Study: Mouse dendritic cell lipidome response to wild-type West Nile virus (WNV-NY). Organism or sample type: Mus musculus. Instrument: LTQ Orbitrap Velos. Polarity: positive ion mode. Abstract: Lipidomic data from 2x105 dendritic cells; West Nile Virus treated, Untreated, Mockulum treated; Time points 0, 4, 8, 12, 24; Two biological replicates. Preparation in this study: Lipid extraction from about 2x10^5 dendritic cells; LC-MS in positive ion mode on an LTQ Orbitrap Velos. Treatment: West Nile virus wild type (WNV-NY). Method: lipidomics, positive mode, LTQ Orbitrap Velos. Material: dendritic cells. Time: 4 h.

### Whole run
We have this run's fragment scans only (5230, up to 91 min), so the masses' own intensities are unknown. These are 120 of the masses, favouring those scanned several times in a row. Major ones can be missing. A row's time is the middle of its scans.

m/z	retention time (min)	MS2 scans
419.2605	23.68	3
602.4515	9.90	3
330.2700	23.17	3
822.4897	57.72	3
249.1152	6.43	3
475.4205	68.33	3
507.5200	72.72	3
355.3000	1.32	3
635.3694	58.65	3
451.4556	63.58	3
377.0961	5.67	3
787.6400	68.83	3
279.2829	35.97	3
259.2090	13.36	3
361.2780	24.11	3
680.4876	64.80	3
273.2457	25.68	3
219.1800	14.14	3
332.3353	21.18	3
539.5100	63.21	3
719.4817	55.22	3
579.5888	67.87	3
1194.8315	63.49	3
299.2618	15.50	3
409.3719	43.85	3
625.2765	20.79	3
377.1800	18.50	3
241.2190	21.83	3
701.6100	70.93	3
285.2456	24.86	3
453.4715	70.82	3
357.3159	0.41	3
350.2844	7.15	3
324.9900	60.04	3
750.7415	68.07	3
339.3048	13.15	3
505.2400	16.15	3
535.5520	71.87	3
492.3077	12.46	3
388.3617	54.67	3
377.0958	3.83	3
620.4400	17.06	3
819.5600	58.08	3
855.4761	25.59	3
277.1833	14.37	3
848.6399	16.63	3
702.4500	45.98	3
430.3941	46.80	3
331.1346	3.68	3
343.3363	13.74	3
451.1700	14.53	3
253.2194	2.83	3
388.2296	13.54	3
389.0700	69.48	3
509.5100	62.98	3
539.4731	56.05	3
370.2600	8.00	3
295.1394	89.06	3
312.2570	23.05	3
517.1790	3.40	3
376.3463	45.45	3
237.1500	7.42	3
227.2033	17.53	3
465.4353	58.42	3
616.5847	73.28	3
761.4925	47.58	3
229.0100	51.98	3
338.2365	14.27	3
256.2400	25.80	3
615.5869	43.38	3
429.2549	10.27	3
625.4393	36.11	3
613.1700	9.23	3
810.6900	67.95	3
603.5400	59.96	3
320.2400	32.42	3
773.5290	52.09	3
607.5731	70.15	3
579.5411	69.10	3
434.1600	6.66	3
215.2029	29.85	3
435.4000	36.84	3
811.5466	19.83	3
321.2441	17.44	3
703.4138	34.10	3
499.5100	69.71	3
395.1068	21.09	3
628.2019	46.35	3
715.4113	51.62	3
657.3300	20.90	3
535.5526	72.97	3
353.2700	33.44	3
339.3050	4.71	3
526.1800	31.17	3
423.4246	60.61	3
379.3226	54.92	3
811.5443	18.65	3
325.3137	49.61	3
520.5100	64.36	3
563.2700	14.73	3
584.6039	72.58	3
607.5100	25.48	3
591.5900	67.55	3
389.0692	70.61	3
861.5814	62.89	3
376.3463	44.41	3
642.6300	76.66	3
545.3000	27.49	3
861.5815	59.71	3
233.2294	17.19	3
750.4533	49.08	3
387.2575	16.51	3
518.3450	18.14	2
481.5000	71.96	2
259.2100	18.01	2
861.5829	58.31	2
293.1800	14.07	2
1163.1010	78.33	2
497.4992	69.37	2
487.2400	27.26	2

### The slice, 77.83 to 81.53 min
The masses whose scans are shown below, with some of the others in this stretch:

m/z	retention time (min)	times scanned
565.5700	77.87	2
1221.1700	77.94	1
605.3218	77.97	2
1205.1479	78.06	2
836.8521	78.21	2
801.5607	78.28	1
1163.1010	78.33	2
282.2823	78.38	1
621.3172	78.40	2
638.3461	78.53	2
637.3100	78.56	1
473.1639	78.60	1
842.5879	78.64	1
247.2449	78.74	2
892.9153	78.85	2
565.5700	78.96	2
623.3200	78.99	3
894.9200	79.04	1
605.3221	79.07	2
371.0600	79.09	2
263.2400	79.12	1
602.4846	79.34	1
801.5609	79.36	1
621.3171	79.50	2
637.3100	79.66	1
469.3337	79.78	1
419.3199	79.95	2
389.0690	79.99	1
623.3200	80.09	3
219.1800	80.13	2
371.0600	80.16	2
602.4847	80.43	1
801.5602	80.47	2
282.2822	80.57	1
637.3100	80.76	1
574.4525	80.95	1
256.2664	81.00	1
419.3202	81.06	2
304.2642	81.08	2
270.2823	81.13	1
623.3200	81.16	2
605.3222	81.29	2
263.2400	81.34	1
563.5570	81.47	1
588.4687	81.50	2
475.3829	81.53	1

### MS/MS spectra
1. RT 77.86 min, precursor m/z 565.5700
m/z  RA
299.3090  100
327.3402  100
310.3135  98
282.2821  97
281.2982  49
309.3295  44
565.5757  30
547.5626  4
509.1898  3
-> Likely N-[2-(hexadecanoylamino)ethyl]octadecanamide, CCCCCCCCCCCCCCCCCC(=O)NCCNC(=O)CCCCCCCCCCCCCCC or a close isomer (C36H72N2O2, [M+H]+). Class: Fatty Acyls.
Fragment ions: 565.5757 = C36H73N2O2+ (precursor); 327.3402 = C20H43N2O+; 310.3135 = C20H40NO+; 309.3295 = C20H41N2+; 299.3090 = C18H39N2O+; 282.2821 = C18H36NO+; 281.2982 = C18H37N2+

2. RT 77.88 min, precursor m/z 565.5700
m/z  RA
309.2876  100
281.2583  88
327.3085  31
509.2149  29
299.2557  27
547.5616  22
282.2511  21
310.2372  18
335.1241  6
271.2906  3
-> Ion formula C36H73N2O2+; adduct and structure open. This scan alone may not settle the call.

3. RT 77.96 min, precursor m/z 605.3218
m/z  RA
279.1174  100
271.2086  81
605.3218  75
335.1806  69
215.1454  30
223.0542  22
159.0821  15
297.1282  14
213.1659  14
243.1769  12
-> [M+H]+ of C33H50O6P2: Bis (2,4-di-tert-butylphenyl) pentaerythritol diphosphite, CC(C)(C)c1ccc(OP2OCC3(CO2)COP(Oc2ccc(C(C)(C)C)cc2C(C)(C)C)OC3)c(C(C)(C)C)c1, or an isomer much like it. Class: Benzene and substituted derivatives.
Fragment ions: 605.3218 = C33H51O6P2+ (precursor); 271.2086 = C19H27O+; 243.1769 = C17H23O+; 215.1454 = C15H19O+; 213.1659 = C16H21+; 159.0821 = C11H11O+
Candidates for C33H50O6P2 [M+H]+, with the chance of each: Bis (2,4-di-tert-butylphenyl) pentaerythritol diphosphite, CC(C)(C)c1ccc(OP2OCC3(CO2)COP(Oc2ccc(C(C)(C)C)cc2C(C)(C)C)OC3)c(C(C)(C)C)c1 0.39; something else 0.61

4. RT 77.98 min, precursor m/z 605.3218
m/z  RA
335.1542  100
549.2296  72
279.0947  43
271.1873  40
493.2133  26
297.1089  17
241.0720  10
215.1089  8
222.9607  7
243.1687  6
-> Ion formula C33H51O6P2+; adduct and structure open. This scan alone may not settle the call.

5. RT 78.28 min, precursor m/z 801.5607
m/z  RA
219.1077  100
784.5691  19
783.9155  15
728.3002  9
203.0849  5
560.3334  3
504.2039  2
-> [M+NH4]+ of C48H69N3O6; a weak lead is Irganox 3114, CC(C)(C)c1cc(Cn2c(=O)n(Cc3cc(C(C)(C)C)c(O)c(C(C)(C)C)c3)c(=O)n(Cc3cc(C(C)(C)C)c(O)c(C(C)(C)C)c3)c2=O)cc(C(C)(C)C)c1O or something close to it. This scan alone may not settle the call.
Fragment ions: 203.0849 = C11H11N2O2+
Candidates for C48H69N3O6 [M+NH4]+, with the chance of each: Irganox 3114, CC(C)(C)c1cc(Cn2c(=O)n(Cc3cc(C(C)(C)C)c(O)c(C(C)(C)C)c3)c(=O)n(Cc3cc(C(C)(C)C)c(O)c(C(C)(C)C)c3)c2=O)cc(C(C)(C)C)c1O 0.33; something else 0.67

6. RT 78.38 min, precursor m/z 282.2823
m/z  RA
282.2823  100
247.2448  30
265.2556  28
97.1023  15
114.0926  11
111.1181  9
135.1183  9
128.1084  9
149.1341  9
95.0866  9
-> A weak lead: FA 18:1 amide, C18H35NO, [M+H]+.
Fragment ions: 282.2823 = C18H36NO+ (precursor); 265.2556 = C18H33O+ loss of NH3; 247.2448 = C18H31+ loss of H2O + NH3; 149.1341 = C11H17+; 135.1183 = C10H15+; 128.1084 = C7H14NO+; 114.0926 = C6H12NO+; 111.1181 = C8H15+; 97.1023 = C7H13+; 95.0866 = C7H11+

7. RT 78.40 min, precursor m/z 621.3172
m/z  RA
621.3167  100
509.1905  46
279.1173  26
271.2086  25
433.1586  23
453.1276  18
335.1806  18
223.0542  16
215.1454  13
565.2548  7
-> Ion C33H51O7P2+, likely [M+H]+ of C33H50O7P2; structure open. Class: Benzene and substituted derivatives.
Fragment ions: 621.3167 = C33H51O7P2+ (precursor); 565.2548 = C29H43O7P2+ loss of C4H8; 509.1905 = C25H35O7P2+; 453.1276 = C21H27O7P2+; 433.1586 = C19H31O7P2+; 271.2086 = C19H27O+; 215.1454 = C15H19O+

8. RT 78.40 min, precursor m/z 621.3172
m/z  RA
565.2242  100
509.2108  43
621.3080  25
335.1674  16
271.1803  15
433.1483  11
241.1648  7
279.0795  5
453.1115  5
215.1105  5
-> Ion formula C33H51O7P2+; adduct and structure open. This scan alone may not settle the call. Much of the strong signal is not assigned to this ion.

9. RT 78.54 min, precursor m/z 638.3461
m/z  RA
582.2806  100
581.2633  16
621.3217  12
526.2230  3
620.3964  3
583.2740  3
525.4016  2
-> Neutral losses: NH3 to 621.3217, C4H8 to 582.2806.

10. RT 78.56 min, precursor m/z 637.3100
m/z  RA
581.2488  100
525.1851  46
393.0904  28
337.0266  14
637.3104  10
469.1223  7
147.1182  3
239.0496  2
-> Candidate ion formulas, none certain: C29H49O15+, score 0.42. Neutral losses: C4H8 to 581.2488.

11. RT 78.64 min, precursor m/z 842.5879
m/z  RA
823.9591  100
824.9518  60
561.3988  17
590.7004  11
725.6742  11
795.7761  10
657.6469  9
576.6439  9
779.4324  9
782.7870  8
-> Ion formula probably C50H76N5O6+. This ion alone may not settle the call.

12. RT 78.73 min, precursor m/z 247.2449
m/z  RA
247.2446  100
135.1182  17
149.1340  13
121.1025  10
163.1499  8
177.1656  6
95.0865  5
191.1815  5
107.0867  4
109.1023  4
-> Ion formula C18H31+; adduct and structure open.
Fragment ions: 247.2446 = C18H31+ (precursor); 191.1815 = C14H23+ loss of C4H8; 177.1656 = C13H21+ loss of C5H10; 163.1499 = C12H19+ loss of C6H12; 149.1340 = C11H17+ loss of C7H14; 135.1182 = C10H15+; 121.1025 = C9H13+; 109.1023 = C8H13+; 107.0867 = C8H11+; 95.0865 = C7H11+

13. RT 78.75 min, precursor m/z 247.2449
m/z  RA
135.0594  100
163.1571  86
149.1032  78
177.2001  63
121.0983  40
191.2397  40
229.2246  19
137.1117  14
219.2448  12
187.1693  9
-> Ion formula C18H31+; adduct and structure open. This scan alone may not settle the call. Much of the strong signal is not assigned to this ion.

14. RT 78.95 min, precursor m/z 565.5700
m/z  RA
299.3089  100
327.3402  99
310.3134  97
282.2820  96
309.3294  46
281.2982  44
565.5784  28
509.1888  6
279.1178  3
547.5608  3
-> Likely N-[2-(hexadecanoylamino)ethyl]octadecanamide, CCCCCCCCCCCCCCCCCC(=O)NCCNC(=O)CCCCCCCCCCCCCCC or a close isomer (C36H72N2O2, [M+H]+).
Fragment ions: 565.5784 = C36H73N2O2+ (precursor); 327.3402 = C20H43N2O+; 310.3134 = C20H40NO+; 309.3294 = C20H41N2+; 299.3089 = C18H39N2O+; 282.2820 = C18H36NO+; 281.2982 = C18H37N2+

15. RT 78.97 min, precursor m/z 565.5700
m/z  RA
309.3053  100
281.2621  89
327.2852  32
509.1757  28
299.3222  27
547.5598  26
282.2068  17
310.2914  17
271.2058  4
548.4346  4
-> [M+H]+ of C36H72N2O2; a weak lead is N-[2-(hexadecanoylamino)ethyl]octadecanamide, CCCCCCCCCCCCCCCCCC(=O)NCCNC(=O)CCCCCCCCCCCCCCC or something close to it. This scan alone may not settle the call.
Fragment ions: 547.5598 = C36H71N2O+ loss of H2O; 281.2621 = C17H33N2O+

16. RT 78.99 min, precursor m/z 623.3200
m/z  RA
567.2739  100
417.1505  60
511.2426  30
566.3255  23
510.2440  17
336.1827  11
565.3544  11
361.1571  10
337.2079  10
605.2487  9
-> Ion formula probably C33H51O7P2+. The selected precursor is its M+2 isotope peak.

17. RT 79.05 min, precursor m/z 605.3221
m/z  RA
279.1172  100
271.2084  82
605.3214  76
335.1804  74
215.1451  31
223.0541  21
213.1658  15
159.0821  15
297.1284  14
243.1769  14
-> [M+H]+ of C33H50O6P2: Bis (2,4-di-tert-butylphenyl) pentaerythritol diphosphite, CC(C)(C)c1ccc(OP2OCC3(CO2)COP(Oc2ccc(C(C)(C)C)cc2C(C)(C)C)OC3)c(C(C)(C)C)c1, or an isomer much like it. Class: Benzene and substituted derivatives.
Fragment ions: 605.3214 = C33H51O6P2+ (precursor); 271.2084 = C19H27O+; 243.1769 = C17H23O+; 215.1451 = C15H19O+; 213.1658 = C16H21+; 159.0821 = C11H11O+
Candidates for C33H50O6P2 [M+H]+, with the chance of each: Bis (2,4-di-tert-butylphenyl) pentaerythritol diphosphite, CC(C)(C)c1ccc(OP2OCC3(CO2)COP(Oc2ccc(C(C)(C)C)cc2C(C)(C)C)OC3)c(C(C)(C)C)c1 0.39; something else 0.61

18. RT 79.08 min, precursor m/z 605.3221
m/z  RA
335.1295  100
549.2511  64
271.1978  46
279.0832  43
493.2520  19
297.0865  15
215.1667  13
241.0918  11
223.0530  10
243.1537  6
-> Ion formula C33H51O6P2+; adduct and structure open. This scan alone may not settle the call.

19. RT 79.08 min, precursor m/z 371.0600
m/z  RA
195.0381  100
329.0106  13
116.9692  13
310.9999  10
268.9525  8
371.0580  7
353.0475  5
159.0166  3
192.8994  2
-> Candidate ion formulas, none certain: C10H15N2O13+, score 0.20.

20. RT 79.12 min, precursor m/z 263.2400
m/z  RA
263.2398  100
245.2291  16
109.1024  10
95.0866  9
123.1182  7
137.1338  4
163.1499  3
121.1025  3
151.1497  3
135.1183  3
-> Ion formula C18H31O+; adduct and structure open. Class: Fatty Acyls.
Fragment ions: 263.2398 = C18H31O+ (precursor); 245.2291 = C18H29+ loss of H2O; 163.1499 = C12H19+; 151.1497 = C11H19+; 137.1338 = C10H17+; 135.1183 = C10H15+; 123.1182 = C9H15+; 121.1025 = C9H13+; 109.1024 = C8H13+; 95.0866 = C7H11+

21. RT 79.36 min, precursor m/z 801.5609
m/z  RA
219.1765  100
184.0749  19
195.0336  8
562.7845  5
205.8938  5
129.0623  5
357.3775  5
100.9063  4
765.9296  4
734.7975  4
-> [M+NH4]+ of C48H69N3O6; best candidate, uncertain: Irganox 3114, CC(C)(C)c1cc(Cn2c(=O)n(Cc3cc(C(C)(C)C)c(O)c(C(C)(C)C)c3)c(=O)n(Cc3cc(C(C)(C)C)c(O)c(C(C)(C)C)c3)c2=O)cc(C(C)(C)C)c1O.
Fragment ions: 357.3775 = C23H49O2+; 219.1765 = C15H23O+
Candidates for C48H69N3O6 [M+NH4]+, with the chance of each: Irganox 3114, CC(C)(C)c1cc(Cn2c(=O)n(Cc3cc(C(C)(C)C)c(O)c(C(C)(C)C)c3)c(=O)n(Cc3cc(C(C)(C)C)c(O)c(C(C)(C)C)c3)c2=O)cc(C(C)(C)C)c1O 0.68; something else 0.32

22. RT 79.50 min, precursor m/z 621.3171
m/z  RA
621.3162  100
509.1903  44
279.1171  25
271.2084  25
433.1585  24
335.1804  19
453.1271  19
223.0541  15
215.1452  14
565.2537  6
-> Ion C33H51O7P2+, likely [M+H]+ of C33H50O7P2; structure open. Class: Benzene and substituted derivatives.
Fragment ions: 621.3162 = C33H51O7P2+ (precursor); 565.2537 = C29H43O7P2+ loss of C4H8; 509.1903 = C25H35O7P2+; 453.1271 = C21H27O7P2+; 433.1585 = C19H31O7P2+; 271.2084 = C19H27O+; 215.1452 = C15H19O+

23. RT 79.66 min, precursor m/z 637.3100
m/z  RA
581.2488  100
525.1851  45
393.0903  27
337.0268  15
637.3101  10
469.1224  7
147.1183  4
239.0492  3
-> Candidate ion formulas, none certain: C29H49O15+, score 0.42. Neutral losses: C4H8 to 581.2488.

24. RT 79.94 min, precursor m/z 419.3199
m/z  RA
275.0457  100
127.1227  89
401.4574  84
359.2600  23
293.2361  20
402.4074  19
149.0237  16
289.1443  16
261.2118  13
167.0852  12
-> Ion formula probably C26H43O4+. This scan alone may not settle the call. Much of the strong signal is not assigned to this ion.

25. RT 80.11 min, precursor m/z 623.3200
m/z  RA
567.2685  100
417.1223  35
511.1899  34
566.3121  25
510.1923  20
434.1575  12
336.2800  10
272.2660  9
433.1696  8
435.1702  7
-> Ion formula probably C33H51O7P2+. The selected precursor is its M+2 isotope peak.

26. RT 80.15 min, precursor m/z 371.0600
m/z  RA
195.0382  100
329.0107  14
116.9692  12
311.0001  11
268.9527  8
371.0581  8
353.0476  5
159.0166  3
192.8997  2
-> Candidate ion formulas, none certain: C10H15N2O13+, score 0.19.

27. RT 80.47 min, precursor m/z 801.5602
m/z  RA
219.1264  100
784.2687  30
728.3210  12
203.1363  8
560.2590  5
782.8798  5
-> [M+NH4]+ of C48H69N3O6; best candidate, uncertain: Irganox 3114, CC(C)(C)c1cc(Cn2c(=O)n(Cc3cc(C(C)(C)C)c(O)c(C(C)(C)C)c3)c(=O)n(Cc3cc(C(C)(C)C)c(O)c(C(C)(C)C)c3)c2=O)cc(C(C)(C)C)c1O. This scan alone may not settle the call.
Candidates for C48H69N3O6 [M+NH4]+, with the chance of each: Irganox 3114, CC(C)(C)c1cc(Cn2c(=O)n(Cc3cc(C(C)(C)C)c(O)c(C(C)(C)C)c3)c(=O)n(Cc3cc(C(C)(C)C)c(O)c(C(C)(C)C)c3)c2=O)cc(C(C)(C)C)c1O 0.62; something else 0.38

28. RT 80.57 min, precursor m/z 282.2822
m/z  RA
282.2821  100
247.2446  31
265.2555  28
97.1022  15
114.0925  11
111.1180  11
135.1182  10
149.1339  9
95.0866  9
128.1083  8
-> A weak lead: FA 18:1 amide, C18H35NO, [M+H]+.
Fragment ions: 282.2821 = C18H36NO+ (precursor); 265.2555 = C18H33O+ loss of NH3; 247.2446 = C18H31+ loss of H2O + NH3; 149.1339 = C11H17+; 135.1182 = C10H15+; 128.1083 = C7H14NO+; 114.0925 = C6H12NO+; 111.1180 = C8H15+; 97.1022 = C7H13+; 95.0866 = C7H11+

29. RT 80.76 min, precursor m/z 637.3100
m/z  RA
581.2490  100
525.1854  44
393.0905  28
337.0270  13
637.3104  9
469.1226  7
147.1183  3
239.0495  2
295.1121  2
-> Candidate ion formulas, none certain: C29H49O15+, score 0.42. Neutral losses: C4H8 to 581.2490.

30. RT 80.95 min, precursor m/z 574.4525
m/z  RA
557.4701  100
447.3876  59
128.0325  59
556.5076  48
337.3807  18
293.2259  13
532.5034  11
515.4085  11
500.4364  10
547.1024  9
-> Ion formula probably C35H60NO5+. This scan alone may not settle the call.

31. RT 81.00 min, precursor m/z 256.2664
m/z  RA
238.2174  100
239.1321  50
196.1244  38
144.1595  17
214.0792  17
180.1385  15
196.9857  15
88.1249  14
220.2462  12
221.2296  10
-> Ion formula probably C16H34NO+. This scan alone may not settle the call. Much of the strong signal is not assigned to this ion.

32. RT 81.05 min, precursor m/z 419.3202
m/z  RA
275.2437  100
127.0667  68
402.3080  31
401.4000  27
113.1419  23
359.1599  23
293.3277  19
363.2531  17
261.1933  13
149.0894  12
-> Ion formula probably C26H43O4+. This scan alone may not settle the call. Much of the strong signal is not assigned to this ion.

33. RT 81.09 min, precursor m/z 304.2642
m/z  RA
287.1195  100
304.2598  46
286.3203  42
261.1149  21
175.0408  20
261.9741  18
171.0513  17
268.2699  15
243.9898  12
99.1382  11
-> Ion formula C18H35NNaO+; adduct and structure open. This ion alone may not settle the call. Much of the strong signal is not assigned to this ion.

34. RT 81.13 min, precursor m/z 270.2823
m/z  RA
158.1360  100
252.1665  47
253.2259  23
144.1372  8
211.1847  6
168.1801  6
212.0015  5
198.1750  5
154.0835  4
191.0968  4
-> Ion formula probably C17H36NO+. This scan alone may not settle the call. Much of the strong signal is not assigned to this ion.

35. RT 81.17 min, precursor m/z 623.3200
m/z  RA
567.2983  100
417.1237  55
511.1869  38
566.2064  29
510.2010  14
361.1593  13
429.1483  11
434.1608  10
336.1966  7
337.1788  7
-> Ion formula probably C33H51O7P2+. The selected precursor is its M+2 isotope peak.

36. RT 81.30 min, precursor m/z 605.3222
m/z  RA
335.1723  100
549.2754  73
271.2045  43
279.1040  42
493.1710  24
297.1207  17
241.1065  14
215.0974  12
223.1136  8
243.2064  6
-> [M+H]+ of C33H50O6P2, probably Bis (2,4-di-tert-butylphenyl) pentaerythritol diphosphite, CC(C)(C)c1ccc(OP2OCC3(CO2)COP(Oc2ccc(C(C)(C)C)cc2C(C)(C)C)OC3)c(C(C)(C)C)c1. Class: Benzene and substituted derivatives. This scan alone may not settle the call.
Fragment ions: 241.1065 = C19H13+; 215.0974 = C7H21O3P2+
Candidates for C33H50O6P2 [M+H]+, with the chance of each: Bis (2,4-di-tert-butylphenyl) pentaerythritol diphosphite, CC(C)(C)c1ccc(OP2OCC3(CO2)COP(Oc2ccc(C(C)(C)C)cc2C(C)(C)C)OC3)c(C(C)(C)C)c1 0.73; something else 0.27

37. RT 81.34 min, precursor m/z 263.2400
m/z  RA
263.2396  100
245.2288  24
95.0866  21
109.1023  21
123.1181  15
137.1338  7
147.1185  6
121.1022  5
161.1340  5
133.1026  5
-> Ion C18H31O+, likely [M+H-H2O]+ of C18H32O2; structure open. Class: Fatty Acyls.
Fragment ions: 263.2396 = C18H31O+ (precursor); 245.2288 = C18H29+ loss of H2O; 161.1340 = C12H17+; 147.1185 = C11H15+; 137.1338 = C10H17+; 133.1026 = C10H13+; 123.1181 = C9H15+; 121.1022 = C9H13+; 109.1023 = C8H13+; 95.0866 = C7H11+

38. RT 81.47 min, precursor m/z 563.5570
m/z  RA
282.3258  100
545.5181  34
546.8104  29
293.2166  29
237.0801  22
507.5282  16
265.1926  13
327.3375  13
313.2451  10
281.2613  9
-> Ion formula probably C36H71N2O2+. This ion alone may not settle the call.

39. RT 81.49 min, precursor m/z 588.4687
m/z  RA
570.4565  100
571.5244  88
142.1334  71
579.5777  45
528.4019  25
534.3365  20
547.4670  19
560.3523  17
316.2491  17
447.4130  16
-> Ion formula probably C36H62NO5+. This scan alone may not settle the call.

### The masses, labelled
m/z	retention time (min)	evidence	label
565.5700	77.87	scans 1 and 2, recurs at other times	likely N-[2-(hexadecanoylamino)ethyl]octadecanamide or an isomer, C36H72N2O2 [M+H]+, usually a lab contaminant (perhaps background, or a peak's tail)
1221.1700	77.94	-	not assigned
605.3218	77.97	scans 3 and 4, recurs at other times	Bis (2,4-di-tert-butylphenyl) pentaerythritol diphosphite or an isomer, C33H50O6P2 [M+H]+, usually a lab contaminant (perhaps background, or a peak's tail)
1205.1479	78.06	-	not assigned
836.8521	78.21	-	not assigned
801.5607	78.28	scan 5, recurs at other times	tentatively Irganox 3114 or an isomer, C48H69N3O6 [M+NH4]+, usually a lab contaminant (perhaps background, or a peak's tail)
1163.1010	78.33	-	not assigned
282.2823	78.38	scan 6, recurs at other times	tentatively FA 18:1 amide, C18H35NO [M+H]+, usually a lab contaminant (perhaps background, or a peak's tail)
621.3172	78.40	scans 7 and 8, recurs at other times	probably C33H50O7P2 [M+H]+ (perhaps background, or a peak's tail)
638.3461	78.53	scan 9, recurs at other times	not assigned (perhaps background, or a peak's tail)
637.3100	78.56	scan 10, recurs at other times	not assigned (perhaps background, or a peak's tail)
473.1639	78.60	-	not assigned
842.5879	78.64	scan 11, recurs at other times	tentatively C50H76N5O6+ (perhaps background, or a peak's tail)
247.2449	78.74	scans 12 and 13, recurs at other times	C18H31+ (perhaps background, or a peak's tail)
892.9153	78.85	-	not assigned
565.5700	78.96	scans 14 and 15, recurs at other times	likely N-[2-(hexadecanoylamino)ethyl]octadecanamide or an isomer, C36H72N2O2 [M+H]+, usually a lab contaminant (perhaps background, or a peak's tail)
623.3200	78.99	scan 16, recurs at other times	perhaps an isotope peak of C33H51O7P2+ (perhaps background, or a peak's tail)
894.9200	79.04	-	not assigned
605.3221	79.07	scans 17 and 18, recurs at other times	Bis (2,4-di-tert-butylphenyl) pentaerythritol diphosphite or an isomer, C33H50O6P2 [M+H]+, usually a lab contaminant (perhaps background, or a peak's tail)
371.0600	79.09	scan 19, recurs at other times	not assigned (perhaps background, or a peak's tail)
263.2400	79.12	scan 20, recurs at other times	C18H31O+ (perhaps background, or a peak's tail)
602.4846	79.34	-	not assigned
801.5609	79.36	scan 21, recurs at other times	tentatively Irganox 3114, C48H69N3O6 [M+NH4]+, usually a lab contaminant (perhaps background, or a peak's tail)
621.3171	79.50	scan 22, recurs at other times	probably C33H50O7P2 [M+H]+ (perhaps background, or a peak's tail)
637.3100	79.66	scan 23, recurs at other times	not assigned (perhaps background, or a peak's tail)
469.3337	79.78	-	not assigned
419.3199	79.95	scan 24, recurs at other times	tentatively C26H43O4+ (the spectrum may be mixed) (perhaps background, or a peak's tail)
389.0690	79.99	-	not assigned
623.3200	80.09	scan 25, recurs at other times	perhaps an isotope peak of C33H51O7P2+ (perhaps background, or a peak's tail)
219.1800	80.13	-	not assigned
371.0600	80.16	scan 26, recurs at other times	not assigned (perhaps background, or a peak's tail)
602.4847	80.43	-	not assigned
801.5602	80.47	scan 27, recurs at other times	tentatively Irganox 3114, C48H69N3O6 [M+NH4]+, usually a lab contaminant (perhaps background, or a peak's tail)
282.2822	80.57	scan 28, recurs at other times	tentatively FA 18:1 amide, C18H35NO [M+H]+, usually a lab contaminant (perhaps background, or a peak's tail)
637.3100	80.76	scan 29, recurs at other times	not assigned (perhaps background, or a peak's tail)
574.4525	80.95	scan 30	tentatively C35H60NO5+
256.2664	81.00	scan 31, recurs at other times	tentatively C16H34NO+ (the spectrum may be mixed) (perhaps background, or a peak's tail)
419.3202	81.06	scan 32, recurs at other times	tentatively C26H43O4+ (the spectrum may be mixed) (perhaps background, or a peak's tail)
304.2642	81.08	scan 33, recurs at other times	probably C18H35NNaO+ (the spectrum may be mixed) (perhaps background, or a peak's tail)
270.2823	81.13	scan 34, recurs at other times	tentatively C17H36NO+ (the spectrum may be mixed) (perhaps background, or a peak's tail)
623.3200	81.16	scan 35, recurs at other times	perhaps an isotope peak of C33H51O7P2+ (perhaps background, or a peak's tail)
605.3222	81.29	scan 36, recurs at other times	likely Bis (2,4-di-tert-butylphenyl) pentaerythritol diphosphite, C33H50O6P2 [M+H]+, usually a lab contaminant (perhaps background, or a peak's tail)
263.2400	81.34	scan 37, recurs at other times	probably C18H32O2 [M+H-H2O]+ (perhaps background, or a peak's tail)
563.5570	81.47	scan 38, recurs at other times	tentatively C36H71N2O2+ (perhaps background, or a peak's tail)
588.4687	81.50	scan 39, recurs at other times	tentatively C36H62NO5+ (perhaps background, or a peak's tail)
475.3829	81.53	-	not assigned